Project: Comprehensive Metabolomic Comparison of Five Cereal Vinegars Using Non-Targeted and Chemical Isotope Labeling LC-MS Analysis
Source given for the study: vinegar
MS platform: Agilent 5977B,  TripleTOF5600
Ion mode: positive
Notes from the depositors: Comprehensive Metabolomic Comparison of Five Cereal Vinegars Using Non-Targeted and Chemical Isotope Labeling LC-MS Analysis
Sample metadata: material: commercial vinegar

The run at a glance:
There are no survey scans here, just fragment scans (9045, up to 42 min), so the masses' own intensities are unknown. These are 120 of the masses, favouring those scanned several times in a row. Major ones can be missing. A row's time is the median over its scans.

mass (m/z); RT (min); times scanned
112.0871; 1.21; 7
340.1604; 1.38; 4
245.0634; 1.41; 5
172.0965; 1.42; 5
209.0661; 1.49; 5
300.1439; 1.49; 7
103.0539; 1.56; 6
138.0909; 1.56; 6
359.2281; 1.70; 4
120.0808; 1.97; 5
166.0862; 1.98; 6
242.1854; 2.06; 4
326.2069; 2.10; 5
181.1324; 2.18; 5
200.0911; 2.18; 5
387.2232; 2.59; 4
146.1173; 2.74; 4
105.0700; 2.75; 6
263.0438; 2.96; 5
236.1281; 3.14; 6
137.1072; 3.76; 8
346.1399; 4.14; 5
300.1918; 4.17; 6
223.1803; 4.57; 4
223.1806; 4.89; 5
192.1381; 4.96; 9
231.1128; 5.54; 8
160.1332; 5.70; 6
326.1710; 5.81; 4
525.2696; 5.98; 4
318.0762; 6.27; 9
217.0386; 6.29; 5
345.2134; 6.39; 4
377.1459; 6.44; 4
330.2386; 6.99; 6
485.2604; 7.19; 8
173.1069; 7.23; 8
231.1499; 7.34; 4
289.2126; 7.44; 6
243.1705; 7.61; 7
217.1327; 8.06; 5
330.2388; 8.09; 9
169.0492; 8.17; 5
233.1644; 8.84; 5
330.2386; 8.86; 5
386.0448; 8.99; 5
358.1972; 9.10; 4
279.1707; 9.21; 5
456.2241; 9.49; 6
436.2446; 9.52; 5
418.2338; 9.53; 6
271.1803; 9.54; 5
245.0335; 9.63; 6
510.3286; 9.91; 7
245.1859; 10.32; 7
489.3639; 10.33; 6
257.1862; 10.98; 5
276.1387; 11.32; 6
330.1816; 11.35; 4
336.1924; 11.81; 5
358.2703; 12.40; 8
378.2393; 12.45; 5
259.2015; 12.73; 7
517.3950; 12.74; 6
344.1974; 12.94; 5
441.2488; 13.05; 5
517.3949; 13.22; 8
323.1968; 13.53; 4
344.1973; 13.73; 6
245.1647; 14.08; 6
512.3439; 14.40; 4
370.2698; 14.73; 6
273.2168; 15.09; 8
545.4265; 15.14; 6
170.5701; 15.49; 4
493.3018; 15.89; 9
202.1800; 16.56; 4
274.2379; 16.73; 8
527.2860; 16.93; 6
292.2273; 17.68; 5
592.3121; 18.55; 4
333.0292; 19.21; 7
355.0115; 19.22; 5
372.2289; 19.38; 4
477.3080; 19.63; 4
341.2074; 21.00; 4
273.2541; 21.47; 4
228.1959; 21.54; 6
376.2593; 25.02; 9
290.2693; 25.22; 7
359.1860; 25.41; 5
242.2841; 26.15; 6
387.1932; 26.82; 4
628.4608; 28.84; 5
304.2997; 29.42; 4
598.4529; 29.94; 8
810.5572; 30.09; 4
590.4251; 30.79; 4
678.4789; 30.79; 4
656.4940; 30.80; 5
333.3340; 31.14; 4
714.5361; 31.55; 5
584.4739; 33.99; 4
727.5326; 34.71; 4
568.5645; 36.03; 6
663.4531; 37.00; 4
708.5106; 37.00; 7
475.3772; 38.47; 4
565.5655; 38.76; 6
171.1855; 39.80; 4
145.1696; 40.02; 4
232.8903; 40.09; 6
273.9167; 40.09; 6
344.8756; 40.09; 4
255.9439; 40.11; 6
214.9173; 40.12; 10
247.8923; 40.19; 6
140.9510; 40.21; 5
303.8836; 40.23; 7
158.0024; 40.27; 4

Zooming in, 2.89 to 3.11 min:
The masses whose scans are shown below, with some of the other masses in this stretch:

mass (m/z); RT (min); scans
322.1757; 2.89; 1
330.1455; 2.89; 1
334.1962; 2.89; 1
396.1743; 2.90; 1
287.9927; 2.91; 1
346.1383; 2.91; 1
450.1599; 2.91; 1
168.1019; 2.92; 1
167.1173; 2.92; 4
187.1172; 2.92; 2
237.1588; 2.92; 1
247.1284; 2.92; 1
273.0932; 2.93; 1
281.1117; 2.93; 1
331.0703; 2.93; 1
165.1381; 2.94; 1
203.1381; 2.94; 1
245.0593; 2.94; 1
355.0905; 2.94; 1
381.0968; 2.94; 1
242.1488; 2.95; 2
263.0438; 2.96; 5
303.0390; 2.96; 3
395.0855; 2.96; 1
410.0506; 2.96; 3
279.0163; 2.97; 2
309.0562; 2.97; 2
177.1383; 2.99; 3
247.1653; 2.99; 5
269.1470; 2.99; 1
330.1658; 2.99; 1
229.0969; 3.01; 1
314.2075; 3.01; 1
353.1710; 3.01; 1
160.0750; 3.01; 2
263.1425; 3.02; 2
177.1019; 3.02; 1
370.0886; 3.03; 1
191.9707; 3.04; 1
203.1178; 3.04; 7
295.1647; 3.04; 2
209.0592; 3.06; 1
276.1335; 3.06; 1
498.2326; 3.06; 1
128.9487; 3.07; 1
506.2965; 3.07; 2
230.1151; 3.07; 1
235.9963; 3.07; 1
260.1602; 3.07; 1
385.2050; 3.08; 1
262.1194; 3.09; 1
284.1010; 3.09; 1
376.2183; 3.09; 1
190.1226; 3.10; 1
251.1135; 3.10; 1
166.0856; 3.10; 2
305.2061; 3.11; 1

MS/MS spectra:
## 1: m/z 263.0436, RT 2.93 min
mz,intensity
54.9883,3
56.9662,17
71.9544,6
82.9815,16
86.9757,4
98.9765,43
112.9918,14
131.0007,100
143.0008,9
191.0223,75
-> Neutral losses: C5H8O4 to 131.0007, C6H12O6 to 82.9815.

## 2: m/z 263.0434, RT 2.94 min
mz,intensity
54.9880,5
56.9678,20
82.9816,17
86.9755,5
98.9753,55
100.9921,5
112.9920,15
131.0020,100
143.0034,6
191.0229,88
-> Formula candidates: C6H17O7P2+, score 0.36. Neutral losses: C5H8O4 to 131.0020, C6H12O6 to 82.9816.

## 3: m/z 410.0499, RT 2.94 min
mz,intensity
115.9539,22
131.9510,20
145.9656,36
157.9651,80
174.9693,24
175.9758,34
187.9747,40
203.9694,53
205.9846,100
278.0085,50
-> Likely inorganic or metal-containing ion. (p = 0.80)

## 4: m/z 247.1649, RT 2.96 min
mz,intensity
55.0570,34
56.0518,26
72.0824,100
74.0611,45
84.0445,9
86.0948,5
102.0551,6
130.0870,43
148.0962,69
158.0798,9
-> Tentative composition C11H23N2O4+. The call may need more than this one scan. Much of the strong signal is not assigned to this ion.

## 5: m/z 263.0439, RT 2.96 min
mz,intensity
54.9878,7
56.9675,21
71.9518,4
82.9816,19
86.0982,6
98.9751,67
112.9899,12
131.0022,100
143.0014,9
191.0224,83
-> Formula candidates: C7H11N4O5S+, score 0.10. Neutral losses: C5H8O4 to 131.0022, C6H12O6 to 82.9816.

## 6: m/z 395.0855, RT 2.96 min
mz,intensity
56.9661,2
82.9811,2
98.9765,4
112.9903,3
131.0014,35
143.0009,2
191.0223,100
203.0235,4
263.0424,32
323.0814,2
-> Formula candidates: C12H19N4O9S+, score 0.12. Neutral losses: C5H8O4 to 263.0424.

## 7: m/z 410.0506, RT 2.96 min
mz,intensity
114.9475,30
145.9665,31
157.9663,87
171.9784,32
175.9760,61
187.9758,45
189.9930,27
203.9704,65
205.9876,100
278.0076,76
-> Likely inorganic or metal-containing ion. (p = 0.80)

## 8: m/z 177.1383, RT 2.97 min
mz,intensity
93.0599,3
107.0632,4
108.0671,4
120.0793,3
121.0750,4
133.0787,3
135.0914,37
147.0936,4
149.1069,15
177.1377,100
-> Ion C11H17N2+, likely [M+H]+ of C11H16N2; structure open. A better scan would help confirm this. (p = 0.87).
Peaks: m/z 135.0914 C8H11N2+ loss of C3H6; m/z 149.1069 C9H13N2+ loss of C2H4; m/z 177.1377 C11H17N2+ (precursor)

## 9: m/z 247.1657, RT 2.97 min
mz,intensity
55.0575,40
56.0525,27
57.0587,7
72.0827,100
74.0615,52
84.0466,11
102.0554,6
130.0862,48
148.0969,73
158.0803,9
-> Fragments with one fitting formula: 148.0969 C6H14NO3+, 102.0554 C4H8NO2+.

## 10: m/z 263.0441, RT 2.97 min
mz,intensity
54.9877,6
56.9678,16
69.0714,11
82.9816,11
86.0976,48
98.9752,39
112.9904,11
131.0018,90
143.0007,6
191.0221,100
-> Neutral losses: C5H8O4 to 131.0018, C6H12O6 to 82.9816.

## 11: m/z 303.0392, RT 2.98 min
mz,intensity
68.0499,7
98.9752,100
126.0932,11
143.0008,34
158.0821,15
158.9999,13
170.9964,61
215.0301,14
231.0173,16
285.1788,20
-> Neutral losses: C5H8O4 to 170.9964. Fragments with one fitting formula: 68.0499 C4H6N+.

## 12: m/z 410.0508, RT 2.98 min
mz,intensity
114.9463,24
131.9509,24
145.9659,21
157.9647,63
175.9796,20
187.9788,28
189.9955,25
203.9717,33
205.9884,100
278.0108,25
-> Likely inorganic or metal-containing ion. (p = 0.80)

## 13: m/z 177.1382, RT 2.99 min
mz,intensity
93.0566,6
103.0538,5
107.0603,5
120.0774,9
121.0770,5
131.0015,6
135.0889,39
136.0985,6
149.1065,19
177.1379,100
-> Ion formula C11H17N2+; adduct and structure open. A better scan would help confirm this.

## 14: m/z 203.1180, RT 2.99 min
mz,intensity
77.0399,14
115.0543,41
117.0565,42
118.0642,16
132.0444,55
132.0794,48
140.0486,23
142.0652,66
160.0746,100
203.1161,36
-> Ion formula C12H15N2O+; adduct and structure open. (p = 1.00).
Peaks: m/z 77.0399 C6H5+; m/z 115.0543 C9H7+ loss of C3H8N2O; m/z 117.0565 C8H7N+•; m/z 118.0642 C8H8N+ loss of C4H7NO; m/z 132.0444 C8H6NO+ loss of C4H9N; m/z 140.0486 C10H6N+; m/z 142.0652 C10H8N+ loss of C2H7NO; m/z 203.1161 C12H15N2O+ (precursor)

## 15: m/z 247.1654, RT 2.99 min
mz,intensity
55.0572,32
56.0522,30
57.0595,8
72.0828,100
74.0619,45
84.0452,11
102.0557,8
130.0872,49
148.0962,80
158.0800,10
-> Fragments with one fitting formula: 148.0962 C6H14NO3+, 130.0872 C6H12NO2+, 102.0557 C4H8NO2+, 84.0452 C4H6NO+.

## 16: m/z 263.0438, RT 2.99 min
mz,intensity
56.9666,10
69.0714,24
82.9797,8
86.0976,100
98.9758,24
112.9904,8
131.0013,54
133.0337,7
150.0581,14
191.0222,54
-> Neutral losses: C5H8O4 to 131.0013.

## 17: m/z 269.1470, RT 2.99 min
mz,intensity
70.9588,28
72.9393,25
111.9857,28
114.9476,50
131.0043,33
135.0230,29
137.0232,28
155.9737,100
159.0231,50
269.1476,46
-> Ion formula C11H22N2NaO4+; adduct and structure open. Another ion of the same compound would help confirm this. Much of the strong signal is not assigned to this ion.

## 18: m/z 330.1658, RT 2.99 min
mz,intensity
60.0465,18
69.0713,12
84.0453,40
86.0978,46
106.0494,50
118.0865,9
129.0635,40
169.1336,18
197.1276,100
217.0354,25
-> Ion formula C14H24N3O6+; adduct and structure open. A better scan would help confirm this. (p = 0.96).
Peaks: m/z 84.0453 C4H6NO+; m/z 106.0494 C3H8NO3+; m/z 118.0865 C5H12NO2+; m/z 169.1336 C9H17N2O+; m/z 197.1276 C10H17N2O2+

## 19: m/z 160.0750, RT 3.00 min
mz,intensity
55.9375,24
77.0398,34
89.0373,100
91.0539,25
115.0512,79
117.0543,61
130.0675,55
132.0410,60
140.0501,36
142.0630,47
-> Ion formula C10H10NO+; adduct and structure open. Possibly formed in the source.

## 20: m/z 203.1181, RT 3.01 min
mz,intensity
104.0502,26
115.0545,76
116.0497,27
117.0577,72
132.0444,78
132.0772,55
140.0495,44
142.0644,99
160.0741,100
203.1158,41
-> Ion formula C12H15N2O+; adduct and structure open. (p = 1.00).
Peaks: m/z 104.0502 C7H6N+ loss of C5H9NO; m/z 115.0545 C9H7+ loss of C3H8N2O; m/z 116.0497 C8H6N+ loss of C4H9NO; m/z 117.0577 C8H7N+•; m/z 132.0444 C8H6NO+ loss of C4H9N; m/z 140.0495 C10H6N+; m/z 142.0644 C10H8N+ loss of C2H7NO; m/z 203.1158 C12H15N2O+ (precursor)

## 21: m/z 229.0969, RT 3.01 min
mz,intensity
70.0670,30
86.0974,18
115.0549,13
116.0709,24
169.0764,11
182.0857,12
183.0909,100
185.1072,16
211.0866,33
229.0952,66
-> Neutral losses: H2O to 211.0866, CO2 to 185.1072, CH2O2 to 183.0909, C2H4O2 to 169.0764. Fragments with one fitting formula: 115.0549 C9H7+, 86.0974 C5H12N+. Possible markers: 86.0974 (leucine or isoleucine immonium).

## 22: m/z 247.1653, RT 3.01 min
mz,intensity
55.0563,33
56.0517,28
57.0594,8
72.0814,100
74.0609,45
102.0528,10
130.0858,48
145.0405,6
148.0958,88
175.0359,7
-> Fragments with one fitting formula: 74.0609 C3H8NO+, 72.0814 C4H10N+.

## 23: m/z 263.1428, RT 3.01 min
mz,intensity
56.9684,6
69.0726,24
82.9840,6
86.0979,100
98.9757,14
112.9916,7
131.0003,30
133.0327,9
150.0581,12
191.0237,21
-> Ion formula C11H23N2O3S+; adduct and structure open. A better scan would help confirm this.

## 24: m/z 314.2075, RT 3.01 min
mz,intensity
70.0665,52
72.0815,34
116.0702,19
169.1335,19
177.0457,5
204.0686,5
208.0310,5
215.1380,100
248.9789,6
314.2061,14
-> Tentative composition C15H28N3O4+. The call may need more than this one scan. (p = 0.79).
Peaks: m/z 72.0815 C4H10N+; m/z 116.0702 C5H10NO2+; m/z 169.1335 C9H17N2O+; m/z 215.1380 C10H19N2O3+ loss of C5H9NO; m/z 314.2061 C15H28N3O4+ (precursor)
Structure candidates for C15H27N3O4 [M+H]+, most likely first: 0.43 Pro-Val-Val, CC(C)C(NC(=O)C(NC(=O)C1CCCN1)C(C)C)C(=O)O; 0.57 something else

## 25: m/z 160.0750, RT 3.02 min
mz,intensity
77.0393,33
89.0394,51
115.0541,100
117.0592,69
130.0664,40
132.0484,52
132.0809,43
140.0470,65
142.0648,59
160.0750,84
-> Ion formula C10H10NO+; adduct and structure open. Possibly formed in the source. (p = 1.00).
Peaks: m/z 77.0393 C6H5+ loss of C4H5NO; m/z 89.0394 C7H5+ loss of C3H5NO; m/z 115.0541 C9H7+ loss of CH3NO; m/z 130.0664 C9H8N+ loss of CH2O; m/z 132.0809 C9H10N+ loss of CO; m/z 142.0648 C10H8N+ loss of H2O; m/z 160.0750 C10H10NO+ (precursor)

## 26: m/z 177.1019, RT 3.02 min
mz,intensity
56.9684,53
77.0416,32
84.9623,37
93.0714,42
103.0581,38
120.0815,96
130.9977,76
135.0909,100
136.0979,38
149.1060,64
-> Ion C10H13N2O+, likely [M+H]+ of C10H12N2O; structure open.

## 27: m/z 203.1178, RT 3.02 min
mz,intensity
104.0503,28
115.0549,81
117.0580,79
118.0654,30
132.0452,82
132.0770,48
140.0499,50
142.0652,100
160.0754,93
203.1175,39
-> [M+H]+ of C12H14N2O; a weak lead is 2'-methylspiro[1H-indole-3,3'-pyrrolidine]-2-one, CC1NCCC12C(=O)Nc1ccccc12 or something close to it. (p = 0.51).
Peaks: m/z 104.0503 C7H6N+ loss of C5H9NO; m/z 115.0549 C9H7+ loss of C3H8N2O; m/z 117.0580 C8H7N+•; m/z 118.0654 C8H8N+ loss of C4H7NO; m/z 132.0452 C8H6NO+ loss of C4H9N; m/z 140.0499 C10H6N+; m/z 142.0652 C10H8N+ loss of C2H7NO; m/z 160.0754 C10H10NO+ loss of C2H5N; m/z 203.1175 C12H15N2O+ (precursor)
Structure candidates for C12H14N2O [M+H]+, most likely first: 0.35 2'-methylspiro[1H-indole-3,3'-pyrrolidine]-2-one, CC1NCCC12C(=O)Nc1ccccc12; 0.65 something else

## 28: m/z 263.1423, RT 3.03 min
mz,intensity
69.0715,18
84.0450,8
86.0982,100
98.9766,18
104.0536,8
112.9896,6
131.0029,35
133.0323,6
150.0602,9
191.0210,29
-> Ion formula C11H23N2O3S+; adduct and structure open. A better scan would help confirm this. Much of the strong signal is not assigned to this ion.

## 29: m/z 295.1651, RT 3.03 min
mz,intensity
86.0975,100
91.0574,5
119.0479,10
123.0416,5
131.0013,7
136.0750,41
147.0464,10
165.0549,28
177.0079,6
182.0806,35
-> [M+H]+ of C15H22N2O4; a weak lead is H-Leu-Tyr-OH, CC(C)CC(N)C(=O)NC(Cc1ccc(O)cc1)C(=O)O or something close to it. (p = 0.63). Class: Carboxylic acids and derivatives.
Peaks: m/z 86.0975 C5H12N+; m/z 136.0750 C8H10NO+; m/z 165.0549 C9H9O3+; m/z 182.0806 C9H12NO3+

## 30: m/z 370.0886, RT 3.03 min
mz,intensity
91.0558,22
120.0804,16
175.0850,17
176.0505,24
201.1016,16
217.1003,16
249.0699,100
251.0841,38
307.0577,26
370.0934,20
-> Formula candidates: C15H20N3O4S2+, score 0.39. Fragments with one fitting formula: 120.0804 C8H10N+. Possible markers: 120.0804 (phenylalanine immonium).

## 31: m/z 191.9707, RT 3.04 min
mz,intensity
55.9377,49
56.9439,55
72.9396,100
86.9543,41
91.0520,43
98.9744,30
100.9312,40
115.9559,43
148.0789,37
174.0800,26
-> No annotation.

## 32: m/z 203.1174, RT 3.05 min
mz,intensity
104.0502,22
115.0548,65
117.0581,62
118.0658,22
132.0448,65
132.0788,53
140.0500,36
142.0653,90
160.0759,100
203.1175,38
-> Ion formula C12H15N2O+; adduct and structure open. (p = 1.00).
Peaks: m/z 104.0502 C7H6N+ loss of C5H9NO; m/z 115.0548 C9H7+ loss of C3H8N2O; m/z 117.0581 C8H7N+•; m/z 118.0658 C8H8N+ loss of C4H7NO; m/z 132.0448 C8H6NO+ loss of C4H9N; m/z 140.0500 C10H6N+; m/z 142.0653 C10H8N+ loss of C2H7NO; m/z 160.0759 C10H10NO+ loss of C2H5N; m/z 203.1175 C12H15N2O+ (precursor)

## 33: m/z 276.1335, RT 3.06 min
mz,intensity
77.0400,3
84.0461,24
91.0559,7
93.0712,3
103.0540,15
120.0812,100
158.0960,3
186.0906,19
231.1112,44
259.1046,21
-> Tentative composition C14H18N3O3+. Another ion of the same compound would help confirm this. (p = 0.81).
Peaks: m/z 103.0540 C8H7+; m/z 120.0812 C8H10N+; m/z 186.0906 C12H12NO+ loss of C2H6N2O2

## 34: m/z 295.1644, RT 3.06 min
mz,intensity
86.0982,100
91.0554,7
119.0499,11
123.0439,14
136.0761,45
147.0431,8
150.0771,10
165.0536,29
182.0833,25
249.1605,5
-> Ion formula C15H23N2O4+; adduct and structure open.

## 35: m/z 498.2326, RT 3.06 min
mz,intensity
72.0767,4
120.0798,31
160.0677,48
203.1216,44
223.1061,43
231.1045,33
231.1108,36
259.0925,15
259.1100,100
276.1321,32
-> Tentative composition C25H32N5O6+. (p = 0.57).
Peaks: m/z 231.1045 C17H13N+•; m/z 259.0925 C10H15N2O6+

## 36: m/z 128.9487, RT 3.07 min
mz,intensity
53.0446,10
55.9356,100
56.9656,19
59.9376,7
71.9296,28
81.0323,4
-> Likely inorganic or metal-containing ion. (p = 0.80)

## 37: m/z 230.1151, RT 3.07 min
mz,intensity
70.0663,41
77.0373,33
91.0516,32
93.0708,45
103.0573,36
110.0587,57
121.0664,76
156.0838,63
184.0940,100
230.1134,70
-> Fragments with one fitting formula: 93.0708 C7H9+, 70.0663 C4H8N+. Possible markers: 70.0663 (proline immonium).

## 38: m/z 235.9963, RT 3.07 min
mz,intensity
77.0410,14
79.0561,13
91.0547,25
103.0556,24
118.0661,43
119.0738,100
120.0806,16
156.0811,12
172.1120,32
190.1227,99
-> No annotation.

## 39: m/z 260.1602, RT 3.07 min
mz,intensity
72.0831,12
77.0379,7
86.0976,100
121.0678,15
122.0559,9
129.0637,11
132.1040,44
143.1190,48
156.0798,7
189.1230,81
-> Formula candidates: C11H22N3O4+, score 0.18. Fragments with one fitting formula: 143.1190 C7H15N2O+, 86.0976 C5H12N+. Possible markers: 86.0976 (leucine or isoleucine immonium).

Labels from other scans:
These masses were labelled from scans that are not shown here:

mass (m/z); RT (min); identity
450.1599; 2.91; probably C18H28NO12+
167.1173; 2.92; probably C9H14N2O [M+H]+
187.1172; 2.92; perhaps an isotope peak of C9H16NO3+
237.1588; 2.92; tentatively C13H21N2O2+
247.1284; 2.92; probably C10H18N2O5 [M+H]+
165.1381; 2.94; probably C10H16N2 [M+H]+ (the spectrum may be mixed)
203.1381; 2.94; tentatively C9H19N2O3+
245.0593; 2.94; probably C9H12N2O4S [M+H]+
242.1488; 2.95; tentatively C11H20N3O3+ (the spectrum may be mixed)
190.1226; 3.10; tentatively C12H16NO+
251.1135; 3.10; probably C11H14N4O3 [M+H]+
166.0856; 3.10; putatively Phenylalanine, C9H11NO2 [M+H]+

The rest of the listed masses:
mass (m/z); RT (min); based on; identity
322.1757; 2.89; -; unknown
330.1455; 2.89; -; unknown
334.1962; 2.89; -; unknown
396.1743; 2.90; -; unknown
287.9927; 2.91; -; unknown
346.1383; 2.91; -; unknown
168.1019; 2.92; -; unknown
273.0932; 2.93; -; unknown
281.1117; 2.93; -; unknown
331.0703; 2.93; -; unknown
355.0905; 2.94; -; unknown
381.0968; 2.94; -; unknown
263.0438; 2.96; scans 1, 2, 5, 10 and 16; unknown
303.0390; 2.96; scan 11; unknown
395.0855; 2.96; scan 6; unknown
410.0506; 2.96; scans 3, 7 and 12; probably an inorganic or metal-containing ion
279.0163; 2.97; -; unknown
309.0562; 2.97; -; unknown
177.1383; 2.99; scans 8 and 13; probably C11H16N2 [M+H]+
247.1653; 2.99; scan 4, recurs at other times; tentatively C11H23N2O4+ (the spectrum may be mixed) (perhaps background, or a peak's tail)
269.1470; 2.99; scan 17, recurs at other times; probably C11H22N2NaO4+ (the spectrum may be mixed) (perhaps background, or a peak's tail)
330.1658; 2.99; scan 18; probably C14H24N3O6+
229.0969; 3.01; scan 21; unknown
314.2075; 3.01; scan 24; tentatively C15H28N3O4+
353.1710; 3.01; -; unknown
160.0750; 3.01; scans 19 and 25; probably C10H10NO+
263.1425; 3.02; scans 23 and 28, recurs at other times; probably C11H23N2O3S+ (perhaps background, or a peak's tail)
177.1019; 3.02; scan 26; probably C10H12N2O [M+H]+
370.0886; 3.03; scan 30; unknown
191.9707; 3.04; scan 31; unknown
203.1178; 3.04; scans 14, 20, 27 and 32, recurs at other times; tentatively 2'-methylspiro[1H-indole-3,3'-pyrrolidine]-2-one or an isomer, C12H14N2O [M+H]+ (perhaps background, or a peak's tail)
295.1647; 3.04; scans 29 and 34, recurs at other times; tentatively H-Leu-Tyr-OH or an isomer, C15H22N2O4 [M+H]+ (perhaps background, or a peak's tail)
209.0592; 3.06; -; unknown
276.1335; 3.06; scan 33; tentatively C14H18N3O3+
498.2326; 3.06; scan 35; tentatively C25H32N5O6+
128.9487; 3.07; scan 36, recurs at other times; probably an inorganic or metal-containing ion (perhaps background, or a peak's tail)
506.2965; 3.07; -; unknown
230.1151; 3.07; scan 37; unknown
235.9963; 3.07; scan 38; unknown
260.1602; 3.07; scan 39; unknown
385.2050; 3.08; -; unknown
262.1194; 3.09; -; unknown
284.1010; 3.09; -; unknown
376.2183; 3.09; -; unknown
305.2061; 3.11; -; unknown